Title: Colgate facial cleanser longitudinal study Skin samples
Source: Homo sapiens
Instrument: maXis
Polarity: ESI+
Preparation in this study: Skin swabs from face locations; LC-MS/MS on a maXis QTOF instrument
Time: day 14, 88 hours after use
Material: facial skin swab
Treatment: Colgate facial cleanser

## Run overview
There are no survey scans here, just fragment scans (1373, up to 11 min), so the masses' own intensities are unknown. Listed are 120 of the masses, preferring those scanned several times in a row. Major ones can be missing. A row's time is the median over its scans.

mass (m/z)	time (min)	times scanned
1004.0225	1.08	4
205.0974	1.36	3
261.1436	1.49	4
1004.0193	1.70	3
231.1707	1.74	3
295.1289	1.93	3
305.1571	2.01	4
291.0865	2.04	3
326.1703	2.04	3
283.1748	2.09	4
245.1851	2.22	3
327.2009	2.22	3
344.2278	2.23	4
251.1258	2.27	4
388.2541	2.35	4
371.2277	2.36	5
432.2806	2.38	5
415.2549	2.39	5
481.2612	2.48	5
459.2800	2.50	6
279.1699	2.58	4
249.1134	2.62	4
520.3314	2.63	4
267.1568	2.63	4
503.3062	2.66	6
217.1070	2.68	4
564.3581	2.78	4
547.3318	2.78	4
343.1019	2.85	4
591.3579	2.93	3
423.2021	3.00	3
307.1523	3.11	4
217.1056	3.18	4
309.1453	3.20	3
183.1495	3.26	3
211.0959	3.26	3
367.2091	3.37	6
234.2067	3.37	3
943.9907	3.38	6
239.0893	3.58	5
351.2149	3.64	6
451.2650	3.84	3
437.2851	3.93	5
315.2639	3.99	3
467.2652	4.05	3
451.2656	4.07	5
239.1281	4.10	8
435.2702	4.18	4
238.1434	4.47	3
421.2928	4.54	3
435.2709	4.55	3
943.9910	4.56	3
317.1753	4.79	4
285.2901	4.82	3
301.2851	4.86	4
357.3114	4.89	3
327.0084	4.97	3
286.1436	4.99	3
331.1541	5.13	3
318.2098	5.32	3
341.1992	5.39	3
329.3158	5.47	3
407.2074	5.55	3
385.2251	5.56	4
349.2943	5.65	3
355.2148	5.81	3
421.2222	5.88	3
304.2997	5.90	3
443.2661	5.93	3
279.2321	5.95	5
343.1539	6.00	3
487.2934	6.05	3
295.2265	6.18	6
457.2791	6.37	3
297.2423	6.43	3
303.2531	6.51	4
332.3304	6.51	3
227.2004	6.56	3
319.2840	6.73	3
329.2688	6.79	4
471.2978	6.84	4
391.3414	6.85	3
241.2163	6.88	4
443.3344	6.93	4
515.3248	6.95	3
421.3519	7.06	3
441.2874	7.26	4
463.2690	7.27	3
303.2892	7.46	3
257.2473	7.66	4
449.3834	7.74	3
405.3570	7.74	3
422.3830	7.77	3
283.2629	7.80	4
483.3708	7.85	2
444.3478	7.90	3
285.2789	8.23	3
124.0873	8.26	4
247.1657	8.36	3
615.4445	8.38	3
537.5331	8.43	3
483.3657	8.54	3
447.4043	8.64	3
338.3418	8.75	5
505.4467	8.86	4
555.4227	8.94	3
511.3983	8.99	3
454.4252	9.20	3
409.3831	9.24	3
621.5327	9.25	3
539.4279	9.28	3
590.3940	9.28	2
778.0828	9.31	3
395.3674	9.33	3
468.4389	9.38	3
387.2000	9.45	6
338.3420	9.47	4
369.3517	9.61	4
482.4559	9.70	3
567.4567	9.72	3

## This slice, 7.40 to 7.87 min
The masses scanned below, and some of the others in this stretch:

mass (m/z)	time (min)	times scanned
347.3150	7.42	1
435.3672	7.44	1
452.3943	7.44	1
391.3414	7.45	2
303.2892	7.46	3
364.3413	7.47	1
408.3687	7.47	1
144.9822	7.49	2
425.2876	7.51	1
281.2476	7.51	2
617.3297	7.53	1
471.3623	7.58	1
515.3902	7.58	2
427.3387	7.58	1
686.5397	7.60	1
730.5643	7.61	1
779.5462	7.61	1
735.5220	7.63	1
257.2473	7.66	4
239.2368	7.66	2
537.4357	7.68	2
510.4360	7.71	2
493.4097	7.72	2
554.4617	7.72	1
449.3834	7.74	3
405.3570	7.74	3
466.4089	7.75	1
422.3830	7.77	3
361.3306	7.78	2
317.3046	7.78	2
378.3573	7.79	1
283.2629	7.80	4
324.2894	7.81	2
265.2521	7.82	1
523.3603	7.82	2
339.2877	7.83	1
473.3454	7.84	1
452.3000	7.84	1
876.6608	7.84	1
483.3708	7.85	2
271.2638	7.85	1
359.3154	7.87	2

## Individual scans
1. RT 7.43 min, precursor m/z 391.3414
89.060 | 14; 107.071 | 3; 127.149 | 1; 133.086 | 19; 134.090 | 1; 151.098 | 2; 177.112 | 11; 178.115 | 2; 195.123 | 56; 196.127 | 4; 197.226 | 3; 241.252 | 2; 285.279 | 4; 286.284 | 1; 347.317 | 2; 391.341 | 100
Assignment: Likely formula C22H46O5 ([M+H]+, ion C22H47O5+). Confidence 0.99. Likely class: Organooxygen compounds.
Structure candidates for C22H46O5 [M+H]+, most likely first: 2-[2-[2-(2-tetradecoxyethoxy)ethoxy]ethoxy]ethanol, CCCCCCCCCCCCCCOCCOCCOCCOCCO (0.48) | not listed (0.52)
Assigned peaks: m/z 391.341 C22H47O5+ precursor | m/z 285.279 C18H37O2+ | m/z 197.226 C14H29+ | m/z 195.123 C8H19O5+ | m/z 107.071 C4H11O3+

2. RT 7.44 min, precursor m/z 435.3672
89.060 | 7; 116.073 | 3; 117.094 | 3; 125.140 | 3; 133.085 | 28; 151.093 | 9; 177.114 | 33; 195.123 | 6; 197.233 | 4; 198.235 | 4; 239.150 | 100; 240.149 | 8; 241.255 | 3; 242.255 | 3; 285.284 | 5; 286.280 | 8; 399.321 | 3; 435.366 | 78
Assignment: Likely formula C24H50O6 ([M+H]+, ion C24H51O6+). A better scan would help confirm this. Confidence 0.76.
Structure candidates for C24H50O6 [M+H]+, most likely first: CCCCCCCCCCCCCCOCCOCCOCCOCCOCCO (0.26) | CCCCCCCCOCCOCCOCCOCCOCCOCCCCCC (0.16) | CCCCCCCOCCOCCOCCOCCOCCOCCCCCCC (0.07) | CCCCCCCCCCOCCOCCOCCOCCOCCOCCCC (0.03) | not listed (0.48)
Assigned peaks: m/z 435.366 C24H51O6+ precursor | m/z 239.150 C10H23O6+ | m/z 195.123 C8H19O5+

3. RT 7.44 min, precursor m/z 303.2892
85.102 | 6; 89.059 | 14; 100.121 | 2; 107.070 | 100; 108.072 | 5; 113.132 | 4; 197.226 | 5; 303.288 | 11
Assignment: [M+H]+ of C18H38O3; a weak lead is 2-(2-tetradecoxyethoxy)ethanol, CCCCCCCCCCCCCCOCCOCCO or something close to it. Confidence 0.52.
Assigned peaks: m/z 303.288 C18H39O3+ precursor | m/z 197.226 C14H29+ | m/z 107.070 C4H11O3+ | m/z 85.102 C6H13+

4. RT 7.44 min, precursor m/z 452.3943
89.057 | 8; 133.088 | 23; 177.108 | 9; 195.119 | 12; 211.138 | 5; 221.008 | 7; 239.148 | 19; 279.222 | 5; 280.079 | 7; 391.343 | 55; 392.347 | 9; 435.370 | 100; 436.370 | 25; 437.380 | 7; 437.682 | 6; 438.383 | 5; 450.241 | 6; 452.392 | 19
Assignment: Appears at about the same time as scan 2, and the two masses fit one molecule, C24H50O6, as [M+H]+ there and [M+NH4]+ here. That would make the ion C24H54NO6+.
Assigned peaks: m/z 452.392 C24H54NO6+ precursor | m/z 435.370 C24H51O6+ | m/z 391.343 C22H47O5+ | m/z 239.148 C10H23O6+

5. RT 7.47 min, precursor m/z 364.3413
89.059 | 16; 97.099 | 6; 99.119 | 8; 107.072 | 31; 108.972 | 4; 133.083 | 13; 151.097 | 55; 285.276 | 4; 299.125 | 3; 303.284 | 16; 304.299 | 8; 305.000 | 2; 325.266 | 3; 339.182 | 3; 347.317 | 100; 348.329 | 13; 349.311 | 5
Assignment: Ion formula C20H46NO4+; adduct and structure open. Another ion of the same compound would help confirm this. Confidence 0.94.
Assigned peaks: m/z 347.317 C20H43O4+ | m/z 151.097 C6H15O4+

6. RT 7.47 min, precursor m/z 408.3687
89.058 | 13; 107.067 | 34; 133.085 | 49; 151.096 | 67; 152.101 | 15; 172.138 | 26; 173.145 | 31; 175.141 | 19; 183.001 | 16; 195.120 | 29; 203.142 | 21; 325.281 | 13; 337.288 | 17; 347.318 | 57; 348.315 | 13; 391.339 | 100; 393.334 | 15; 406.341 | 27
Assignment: Elutes with scan 1, and the two masses fit one molecule, C22H46O5, as [M+H]+ there and [M+NH4]+ here. That would make the ion C22H50NO5+.

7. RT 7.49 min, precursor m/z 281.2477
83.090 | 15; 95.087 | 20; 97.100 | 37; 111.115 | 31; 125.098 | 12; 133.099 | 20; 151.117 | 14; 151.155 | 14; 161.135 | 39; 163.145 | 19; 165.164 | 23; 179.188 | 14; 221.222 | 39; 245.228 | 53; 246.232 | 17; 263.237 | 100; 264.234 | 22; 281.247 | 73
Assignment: Tentatively the lipid FA 18:2 (C18H32O2, [M+H]+).

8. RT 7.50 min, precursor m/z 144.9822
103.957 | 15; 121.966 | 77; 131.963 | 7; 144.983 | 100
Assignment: Ion formula probably C5H2N2NaS+. A better scan would help confirm this.

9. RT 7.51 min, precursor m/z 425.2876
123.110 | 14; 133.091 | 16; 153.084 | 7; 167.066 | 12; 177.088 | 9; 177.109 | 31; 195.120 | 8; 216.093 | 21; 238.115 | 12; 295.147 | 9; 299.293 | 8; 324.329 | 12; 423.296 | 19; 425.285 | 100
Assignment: Ion formula probably C22H42NaO6+. Another ion of the same compound would help confirm this.

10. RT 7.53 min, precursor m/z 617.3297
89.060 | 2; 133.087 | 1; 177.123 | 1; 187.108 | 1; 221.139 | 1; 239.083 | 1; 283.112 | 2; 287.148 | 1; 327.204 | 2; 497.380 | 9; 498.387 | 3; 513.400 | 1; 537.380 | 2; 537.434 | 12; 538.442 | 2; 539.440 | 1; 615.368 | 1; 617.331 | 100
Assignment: Ion formula probably C30H45N6O8+. This spectrum alone may not be enough to confirm it.

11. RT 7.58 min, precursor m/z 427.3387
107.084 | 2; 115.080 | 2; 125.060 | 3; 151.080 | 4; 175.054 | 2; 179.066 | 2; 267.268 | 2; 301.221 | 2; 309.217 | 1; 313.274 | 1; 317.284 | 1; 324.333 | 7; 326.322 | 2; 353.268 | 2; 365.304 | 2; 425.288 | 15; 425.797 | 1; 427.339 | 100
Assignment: Ion formula probably C23H48NaO5+. Another ion of the same compound would help confirm this.

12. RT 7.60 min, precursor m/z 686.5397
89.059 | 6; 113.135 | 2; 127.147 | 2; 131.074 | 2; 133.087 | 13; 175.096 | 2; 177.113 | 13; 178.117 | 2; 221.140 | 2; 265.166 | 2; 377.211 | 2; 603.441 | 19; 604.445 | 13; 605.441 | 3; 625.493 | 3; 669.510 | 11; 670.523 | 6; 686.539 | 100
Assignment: Likely formula C35H72O11 ([M+NH4]+, ion C35H76NO11+). Confidence 0.75.
Structure candidates for C35H72O11 [M+NH4]+, most likely first: CCCCCCCCCCCCCCCOCCOCCOCCOCCOCCOCCOCCOCCOCCOCCO (0.19) | not listed (0.81)
Assigned peaks: m/z 686.539 C35H76NO11+ precursor | m/z 669.510 C35H73O11+ | m/z 177.113 C8H17O4+ | m/z 175.096 C8H15O4+ | m/z 133.087 C6H13O3+ | m/z 127.147 C9H19+ | m/z 89.059 C4H9O2+

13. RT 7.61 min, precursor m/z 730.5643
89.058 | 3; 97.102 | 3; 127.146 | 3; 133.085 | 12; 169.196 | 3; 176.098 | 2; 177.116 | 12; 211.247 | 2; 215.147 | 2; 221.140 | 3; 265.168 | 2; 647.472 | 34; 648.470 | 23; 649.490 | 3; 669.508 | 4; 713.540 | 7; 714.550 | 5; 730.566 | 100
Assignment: Ion formula probably C37H80NO12+. A better scan would help confirm this.

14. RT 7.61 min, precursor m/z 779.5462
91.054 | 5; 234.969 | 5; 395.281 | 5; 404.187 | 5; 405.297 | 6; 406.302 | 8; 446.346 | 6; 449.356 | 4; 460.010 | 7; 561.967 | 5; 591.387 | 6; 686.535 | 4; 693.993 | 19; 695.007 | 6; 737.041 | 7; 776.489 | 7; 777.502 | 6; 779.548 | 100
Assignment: Ion formula probably C39H80NaO13+. Another ion of the same compound would help confirm this.

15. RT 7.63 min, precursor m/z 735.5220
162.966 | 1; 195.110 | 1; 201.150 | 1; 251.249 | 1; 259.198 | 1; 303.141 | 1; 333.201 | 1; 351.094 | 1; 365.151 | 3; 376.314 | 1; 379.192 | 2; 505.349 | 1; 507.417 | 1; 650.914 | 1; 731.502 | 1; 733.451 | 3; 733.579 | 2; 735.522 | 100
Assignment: Ion formula probably C37H76NaO12+. Another ion of the same compound would help confirm this.

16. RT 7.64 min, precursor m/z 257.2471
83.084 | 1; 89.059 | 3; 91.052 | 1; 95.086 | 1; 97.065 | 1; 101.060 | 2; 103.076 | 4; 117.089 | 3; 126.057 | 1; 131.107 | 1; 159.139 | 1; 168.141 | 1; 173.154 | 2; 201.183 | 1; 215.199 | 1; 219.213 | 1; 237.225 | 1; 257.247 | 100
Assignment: Ion formula C16H33O2+; adduct and structure open. Confidence 1.00. Likely class: Fatty Acyls. Possibly formed in the source.
Assigned peaks: m/z 257.247 C16H33O2+ precursor | m/z 215.199 C13H27O2+ | m/z 173.154 C10H21O2+ | m/z 159.139 C9H19O2+ | m/z 131.107 C7H15O2+ | m/z 117.089 C6H13O2+ | m/z 103.076 C5H11O2+ | m/z 101.060 C5H9O2+ | m/z 97.065 C6H9O+ | m/z 95.086 C7H11+ | m/z 83.084 C6H11+

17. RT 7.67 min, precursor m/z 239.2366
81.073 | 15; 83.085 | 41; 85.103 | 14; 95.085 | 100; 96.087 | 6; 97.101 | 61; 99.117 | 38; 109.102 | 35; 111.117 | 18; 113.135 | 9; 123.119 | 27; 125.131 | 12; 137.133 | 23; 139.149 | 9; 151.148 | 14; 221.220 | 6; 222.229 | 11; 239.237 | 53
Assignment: Ion formula C16H31O+; adduct and structure open. Confidence 1.00. Likely class: Fatty Acyls.
Assigned peaks: m/z 239.237 C16H31O+ precursor | m/z 151.148 C11H19+ | m/z 139.149 C10H19+ | m/z 137.133 C10H17+ | m/z 125.131 C9H17+ | m/z 111.117 C8H15+ | m/z 109.102 C8H13+ | m/z 99.117 C7H15+ | m/z 97.101 C7H13+ | m/z 95.085 C7H11+ | m/z 83.085 C6H11+

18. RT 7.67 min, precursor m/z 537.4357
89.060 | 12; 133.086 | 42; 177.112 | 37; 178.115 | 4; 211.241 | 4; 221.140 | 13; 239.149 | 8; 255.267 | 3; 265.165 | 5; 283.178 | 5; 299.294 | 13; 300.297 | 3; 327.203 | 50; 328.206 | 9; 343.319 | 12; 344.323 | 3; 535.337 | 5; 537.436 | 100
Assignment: Likely formula C29H60O8 ([M+H]+, ion C29H61O8+). Confidence 0.98. Likely class: Organooxygen compounds.
Structure candidates for C29H60O8 [M+H]+, most likely first: CCCCCCCCCCCCCCCOCCOCCOCCOCCOCCOCCOCCO (0.29) | not listed (0.71)
Assigned peaks: m/z 537.436 C29H61O8+ precursor | m/z 343.319 C21H43O3+ | m/z 327.203 C14H31O8+ | m/z 299.294 C19H39O2+ | m/z 265.165 C12H25O6+ | m/z 255.267 C17H35O+ | m/z 239.149 C10H23O6+ | m/z 211.241 C15H31+

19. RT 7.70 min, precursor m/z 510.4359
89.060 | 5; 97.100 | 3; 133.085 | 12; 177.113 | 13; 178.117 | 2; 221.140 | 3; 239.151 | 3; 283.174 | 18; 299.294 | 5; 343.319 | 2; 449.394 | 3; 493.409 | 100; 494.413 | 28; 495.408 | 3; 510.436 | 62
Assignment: [M+NH4]+ of C27H56O7; a weak lead is CCCCCCCCCCCCCCCOCCOCCOCCOCCOCCOCCO or something close to it. Confidence 0.63. Likely class: Organooxygen compounds.
Assigned peaks: m/z 510.436 C27H60NO7+ precursor | m/z 493.409 C27H57O7+ | m/z 283.174 C12H27O7+

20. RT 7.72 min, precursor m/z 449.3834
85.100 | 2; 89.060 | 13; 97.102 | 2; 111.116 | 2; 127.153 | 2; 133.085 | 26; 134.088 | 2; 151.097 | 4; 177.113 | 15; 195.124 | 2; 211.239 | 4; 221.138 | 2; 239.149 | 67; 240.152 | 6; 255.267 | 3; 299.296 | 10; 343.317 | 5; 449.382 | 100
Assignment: Ion formula C25H53O6+; adduct and structure open. Confidence 0.99. Likely class: Organooxygen compounds.
Assigned peaks: m/z 449.382 C25H53O6+ precursor | m/z 299.296 C19H39O2+ | m/z 255.267 C17H35O+ | m/z 239.149 C10H23O6+ | m/z 151.097 C6H15O4+

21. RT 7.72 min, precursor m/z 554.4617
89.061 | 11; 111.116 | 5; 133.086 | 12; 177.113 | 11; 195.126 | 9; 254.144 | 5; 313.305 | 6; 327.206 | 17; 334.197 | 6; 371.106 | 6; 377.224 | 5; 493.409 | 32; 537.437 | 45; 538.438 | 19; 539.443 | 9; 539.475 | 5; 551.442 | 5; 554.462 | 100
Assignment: Elutes with scan 18, and the two masses fit one molecule, C29H60O8, as [M+H]+ there and [M+NH4]+ here. So this ion is probably C29H64NO8+.
Assigned peaks: m/z 554.462 C29H64NO8+ precursor | m/z 537.437 C29H61O8+ | m/z 493.409 C27H57O7+ | m/z 111.116 C8H15+

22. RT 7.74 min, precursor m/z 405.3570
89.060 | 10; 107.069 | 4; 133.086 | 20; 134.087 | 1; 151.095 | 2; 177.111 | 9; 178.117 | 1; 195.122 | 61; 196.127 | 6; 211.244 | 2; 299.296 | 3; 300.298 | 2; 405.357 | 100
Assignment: [M+H]+ of C23H48O5; a weak lead is 2-[2-[2-(2-pentadecoxyethoxy)ethoxy]ethoxy]ethanol, CCCCCCCCCCCCCCCOCCOCCOCCOCCO or something close to it. Confidence 0.66. Likely class: Organooxygen compounds.
Assigned peaks: m/z 405.357 C23H49O5+ precursor | m/z 299.296 C19H39O2+ | m/z 195.122 C8H19O5+ | m/z 107.069 C4H11O3+

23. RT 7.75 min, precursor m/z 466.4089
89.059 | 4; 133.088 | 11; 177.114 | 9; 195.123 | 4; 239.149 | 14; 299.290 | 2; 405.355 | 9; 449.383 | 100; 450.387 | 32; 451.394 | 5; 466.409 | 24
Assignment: [M+NH4]+ of C25H52O6; a weak lead is CCCCCCCCCCCCCCCOCCOCCOCCOCCOCCO or something close to it. Confidence 0.58. Likely class: Organooxygen compounds.
Assigned peaks: m/z 466.409 C25H56NO6+ precursor | m/z 449.383 C25H53O6+ | m/z 405.355 C23H49O5+ | m/z 239.149 C10H23O6+ | m/z 195.123 C8H19O5+

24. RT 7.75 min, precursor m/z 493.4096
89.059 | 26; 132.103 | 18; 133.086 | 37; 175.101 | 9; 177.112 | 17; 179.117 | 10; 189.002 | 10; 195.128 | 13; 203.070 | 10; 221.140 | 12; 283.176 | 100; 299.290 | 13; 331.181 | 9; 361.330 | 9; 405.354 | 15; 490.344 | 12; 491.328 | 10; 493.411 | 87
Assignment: Appears at about the same time as scan 19, and together they fit one molecule, C27H56O7, as [M+NH4]+ there and [M+H]+ here. So this ion is probably C27H57O7+.
Structure candidates for C27H56O7 [M+H]+, most likely first: CCCCCCCCCCCCCCCOCCOCCOCCOCCOCCOCCO (0.18) | CC(C)CCCC(C)CCCC(C)CCOCCOCCOCCOCCOCCOCCO (0.04) | not listed (0.78)
Assigned peaks: m/z 493.411 C27H57O7+ precursor | m/z 405.354 C23H49O5+ | m/z 361.330 C21H45O4+ | m/z 283.176 C12H27O7+

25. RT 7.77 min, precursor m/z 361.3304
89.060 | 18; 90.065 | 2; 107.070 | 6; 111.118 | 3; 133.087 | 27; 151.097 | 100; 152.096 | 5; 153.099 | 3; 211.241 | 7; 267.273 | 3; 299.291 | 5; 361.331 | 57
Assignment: [M+H]+ of C21H44O4; a weak lead is 2-[2-(2-pentadecoxyethoxy)ethoxy]ethanol, CCCCCCCCCCCCCCCOCCOCCOCCO or something close to it. A better scan would help confirm this. Confidence 0.62.
Assigned peaks: m/z 361.331 C21H45O4+ precursor | m/z 211.241 C15H31+ | m/z 151.097 C6H15O4+ | m/z 107.070 C4H11O3+

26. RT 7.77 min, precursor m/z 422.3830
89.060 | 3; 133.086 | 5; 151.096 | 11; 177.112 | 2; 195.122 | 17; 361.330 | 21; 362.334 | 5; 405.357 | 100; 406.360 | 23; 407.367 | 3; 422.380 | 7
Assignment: Comes out with scan 22, and together they fit one molecule, C23H48O5, as [M+H]+ there and [M+NH4]+ here. [M+NH4]+ of C23H48O5; a weak lead is 2-[2-[2-(2-pentadecoxyethoxy)ethoxy]ethoxy]ethanol, CCCCCCCCCCCCCCCOCCOCCOCCOCCO or something close to it. Confidence 0.64. Likely class: Organooxygen compounds.
Assigned peaks: m/z 422.380 C23H52NO5+ precursor | m/z 405.357 C23H49O5+ | m/z 361.330 C21H45O4+ | m/z 195.122 C8H19O5+ | m/z 151.096 C6H15O4+

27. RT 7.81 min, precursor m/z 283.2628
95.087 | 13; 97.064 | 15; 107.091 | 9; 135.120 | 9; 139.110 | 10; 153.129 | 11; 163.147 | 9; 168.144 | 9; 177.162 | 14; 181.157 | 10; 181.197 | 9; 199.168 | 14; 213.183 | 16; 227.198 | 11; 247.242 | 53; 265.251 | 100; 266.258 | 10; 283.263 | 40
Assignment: Ion formula C18H35O2+; adduct and structure open. Confidence 1.00.
Assigned peaks: m/z 283.263 C18H35O2+ precursor | m/z 265.251 C18H33O+ | m/z 247.242 C18H31+ | m/z 227.198 C14H27O2+ | m/z 213.183 C13H25O2+ | m/z 199.168 C12H23O2+ | m/z 97.064 C6H9O+

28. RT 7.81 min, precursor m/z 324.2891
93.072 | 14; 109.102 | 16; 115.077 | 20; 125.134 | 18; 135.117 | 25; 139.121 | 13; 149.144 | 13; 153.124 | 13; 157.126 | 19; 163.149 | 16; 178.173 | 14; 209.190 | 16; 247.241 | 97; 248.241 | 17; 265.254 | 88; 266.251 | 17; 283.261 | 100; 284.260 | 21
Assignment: Ion formula C20H38NO2+; adduct and structure open. Confidence 0.96.
Assigned peaks: m/z 283.261 C18H35O2+ | m/z 265.254 C18H33O+ | m/z 247.241 C18H31+ | m/z 209.190 C14H25O+ | m/z 163.149 C12H19+ | m/z 135.117 C10H15+ | m/z 109.102 C8H13+

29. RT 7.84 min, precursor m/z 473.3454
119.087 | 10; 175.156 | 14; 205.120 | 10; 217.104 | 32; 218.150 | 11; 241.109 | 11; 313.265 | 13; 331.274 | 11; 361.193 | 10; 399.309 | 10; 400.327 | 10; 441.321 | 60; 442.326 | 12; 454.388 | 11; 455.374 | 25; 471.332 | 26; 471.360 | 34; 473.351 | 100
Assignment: Precursor loses CH4O to 441.321. No formula scored well. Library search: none.

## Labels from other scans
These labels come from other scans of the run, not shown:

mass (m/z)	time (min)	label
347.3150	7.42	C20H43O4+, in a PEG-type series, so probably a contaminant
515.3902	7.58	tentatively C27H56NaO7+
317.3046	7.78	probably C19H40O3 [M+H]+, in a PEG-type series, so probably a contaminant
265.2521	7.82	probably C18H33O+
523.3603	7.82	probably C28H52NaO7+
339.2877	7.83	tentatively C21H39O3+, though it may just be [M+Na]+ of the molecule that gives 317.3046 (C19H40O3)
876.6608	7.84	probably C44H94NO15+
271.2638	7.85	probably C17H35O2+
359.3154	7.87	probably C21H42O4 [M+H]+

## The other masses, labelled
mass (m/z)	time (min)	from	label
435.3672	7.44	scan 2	probably C24H50O6 [M+H]+, in a PEG-type series, so probably a contaminant
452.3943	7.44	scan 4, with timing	probably [M+NH4]+ of the molecule that gives 435.3672 (C24H50O6), in a PEG-type series, so probably a contaminant
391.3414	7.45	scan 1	probably C22H46O5 [M+H]+, in a PEG-type series, so probably a contaminant
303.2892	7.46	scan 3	tentatively 2-(2-tetradecoxyethoxy)ethanol or an isomer, C18H38O3 [M+H]+, usually a lab contaminant
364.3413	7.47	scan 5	probably C20H46NO4+, in a PEG-type series, so probably a contaminant
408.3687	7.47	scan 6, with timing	probably [M+NH4]+ of the molecule that gives 391.3414 (C22H46O5), in a PEG-type series, so probably a contaminant
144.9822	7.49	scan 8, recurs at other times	tentatively C5H2N2NaS+ (perhaps background, or a peak's tail)
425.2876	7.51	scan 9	tentatively C22H42NaO6+
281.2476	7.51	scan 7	tentatively FA 18:2, C18H32O2 [M+H]+
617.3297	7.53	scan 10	tentatively C30H45N6O8+
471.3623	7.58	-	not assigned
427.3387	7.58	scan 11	tentatively C23H48NaO5+
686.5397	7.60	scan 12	probably C35H72O11 [M+NH4]+
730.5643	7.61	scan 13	tentatively C37H80NO12+
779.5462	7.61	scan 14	tentatively C39H80NaO13+
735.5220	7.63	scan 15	tentatively C37H76NaO12+
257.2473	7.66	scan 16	C16H33O2+
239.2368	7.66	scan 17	C16H31O+
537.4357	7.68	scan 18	probably C29H60O8 [M+H]+, in a PEG-type series, so probably a contaminant
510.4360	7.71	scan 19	tentatively CCCCCCCCCCCCCCCOCCOCCOCCOCCOCCOCCO or an isomer, C27H56O7 [M+NH4]+, usually a lab contaminant
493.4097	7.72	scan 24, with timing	probably [M+H]+ of the molecule that gives 510.4360 (tentatively CCCCCCCCCCCCCCCOCCOCCOCCOCCOCCOCCO or an isomer), usually a lab contaminant
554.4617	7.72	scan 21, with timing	probably [M+NH4]+ of the molecule that gives 537.4357 (C29H60O8), in a PEG-type series, so probably a contaminant
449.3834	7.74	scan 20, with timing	probably [M+H]+ of the molecule that gives 466.4089 (tentatively CCCCCCCCCCCCCCCOCCOCCOCCOCCOCCO or an isomer), usually a lab contaminant
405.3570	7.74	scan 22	tentatively 2-[2-[2-(2-pentadecoxyethoxy)ethoxy]ethoxy]ethanol or an isomer, C23H48O5 [M+H]+, usually a lab contaminant
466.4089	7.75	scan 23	tentatively CCCCCCCCCCCCCCCOCCOCCOCCOCCOCCO or an isomer, C25H52O6 [M+NH4]+, usually a lab contaminant
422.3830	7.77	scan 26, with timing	probably [M+NH4]+ of the molecule that gives 405.3570 (C23H48O5), usually a lab contaminant
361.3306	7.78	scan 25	tentatively 2-[2-(2-pentadecoxyethoxy)ethoxy]ethanol or an isomer, C21H44O4 [M+H]+, usually a lab contaminant
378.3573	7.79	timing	probably [M+NH4]+ of the molecule that gives 361.3306 (tentatively 2-[2-(2-pentadecoxyethoxy)ethoxy]ethanol or an isomer), usually a lab contaminant
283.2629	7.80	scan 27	C18H35O2+
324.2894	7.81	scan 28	C20H38NO2+
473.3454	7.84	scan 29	not assigned
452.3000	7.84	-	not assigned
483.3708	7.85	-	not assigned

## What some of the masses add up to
- At 7.44 min, 2 masses probably come from one molecule, C24H50O6, in a PEG-type series, so probably a contaminant: 435.3672 [M+H]+ and 452.3943 [M+NH4]+.
- At 7.45 min, 2 masses probably come from one molecule, C22H46O5, in a PEG-type series, so probably a contaminant: 391.3414 [M+H]+ and 408.3687 [M+NH4]+.
- At 7.68 min, 2 masses probably come from one molecule, C29H60O8, in a PEG-type series, so probably a contaminant: 537.4357 [M+H]+ and 554.4617 [M+NH4]+.
- At 7.71 min, 2 masses probably come from one molecule, tentatively CCCCCCCCCCCCCCCOCCOCCOCCOCCOCCOCCO or an isomer (C27H56O7), usually a lab contaminant: 510.4360 [M+NH4]+ and 493.4097 [M+H]+.
- At 7.74 min, 2 masses probably come from one molecule, tentatively 2-[2-[2-(2-pentadecoxyethoxy)ethoxy]ethoxy]ethanol or an isomer (C23H48O5), usually a lab contaminant: 405.3570 [M+H]+ and 422.3830 [M+NH4]+.
- At 7.75 min, 2 masses probably come from one molecule, tentatively CCCCCCCCCCCCCCCOCCOCCOCCOCCOCCO or an isomer (C25H52O6), usually a lab contaminant: 466.4089 [M+NH4]+ and 449.3834 [M+H]+.
- At 7.78 min, 2 masses probably come from one molecule, tentatively 2-[2-(2-pentadecoxyethoxy)ethoxy]ethanol or an isomer (C21H44O4), usually a lab contaminant: 361.3306 [M+H]+ and 378.3573 [M+NH4]+.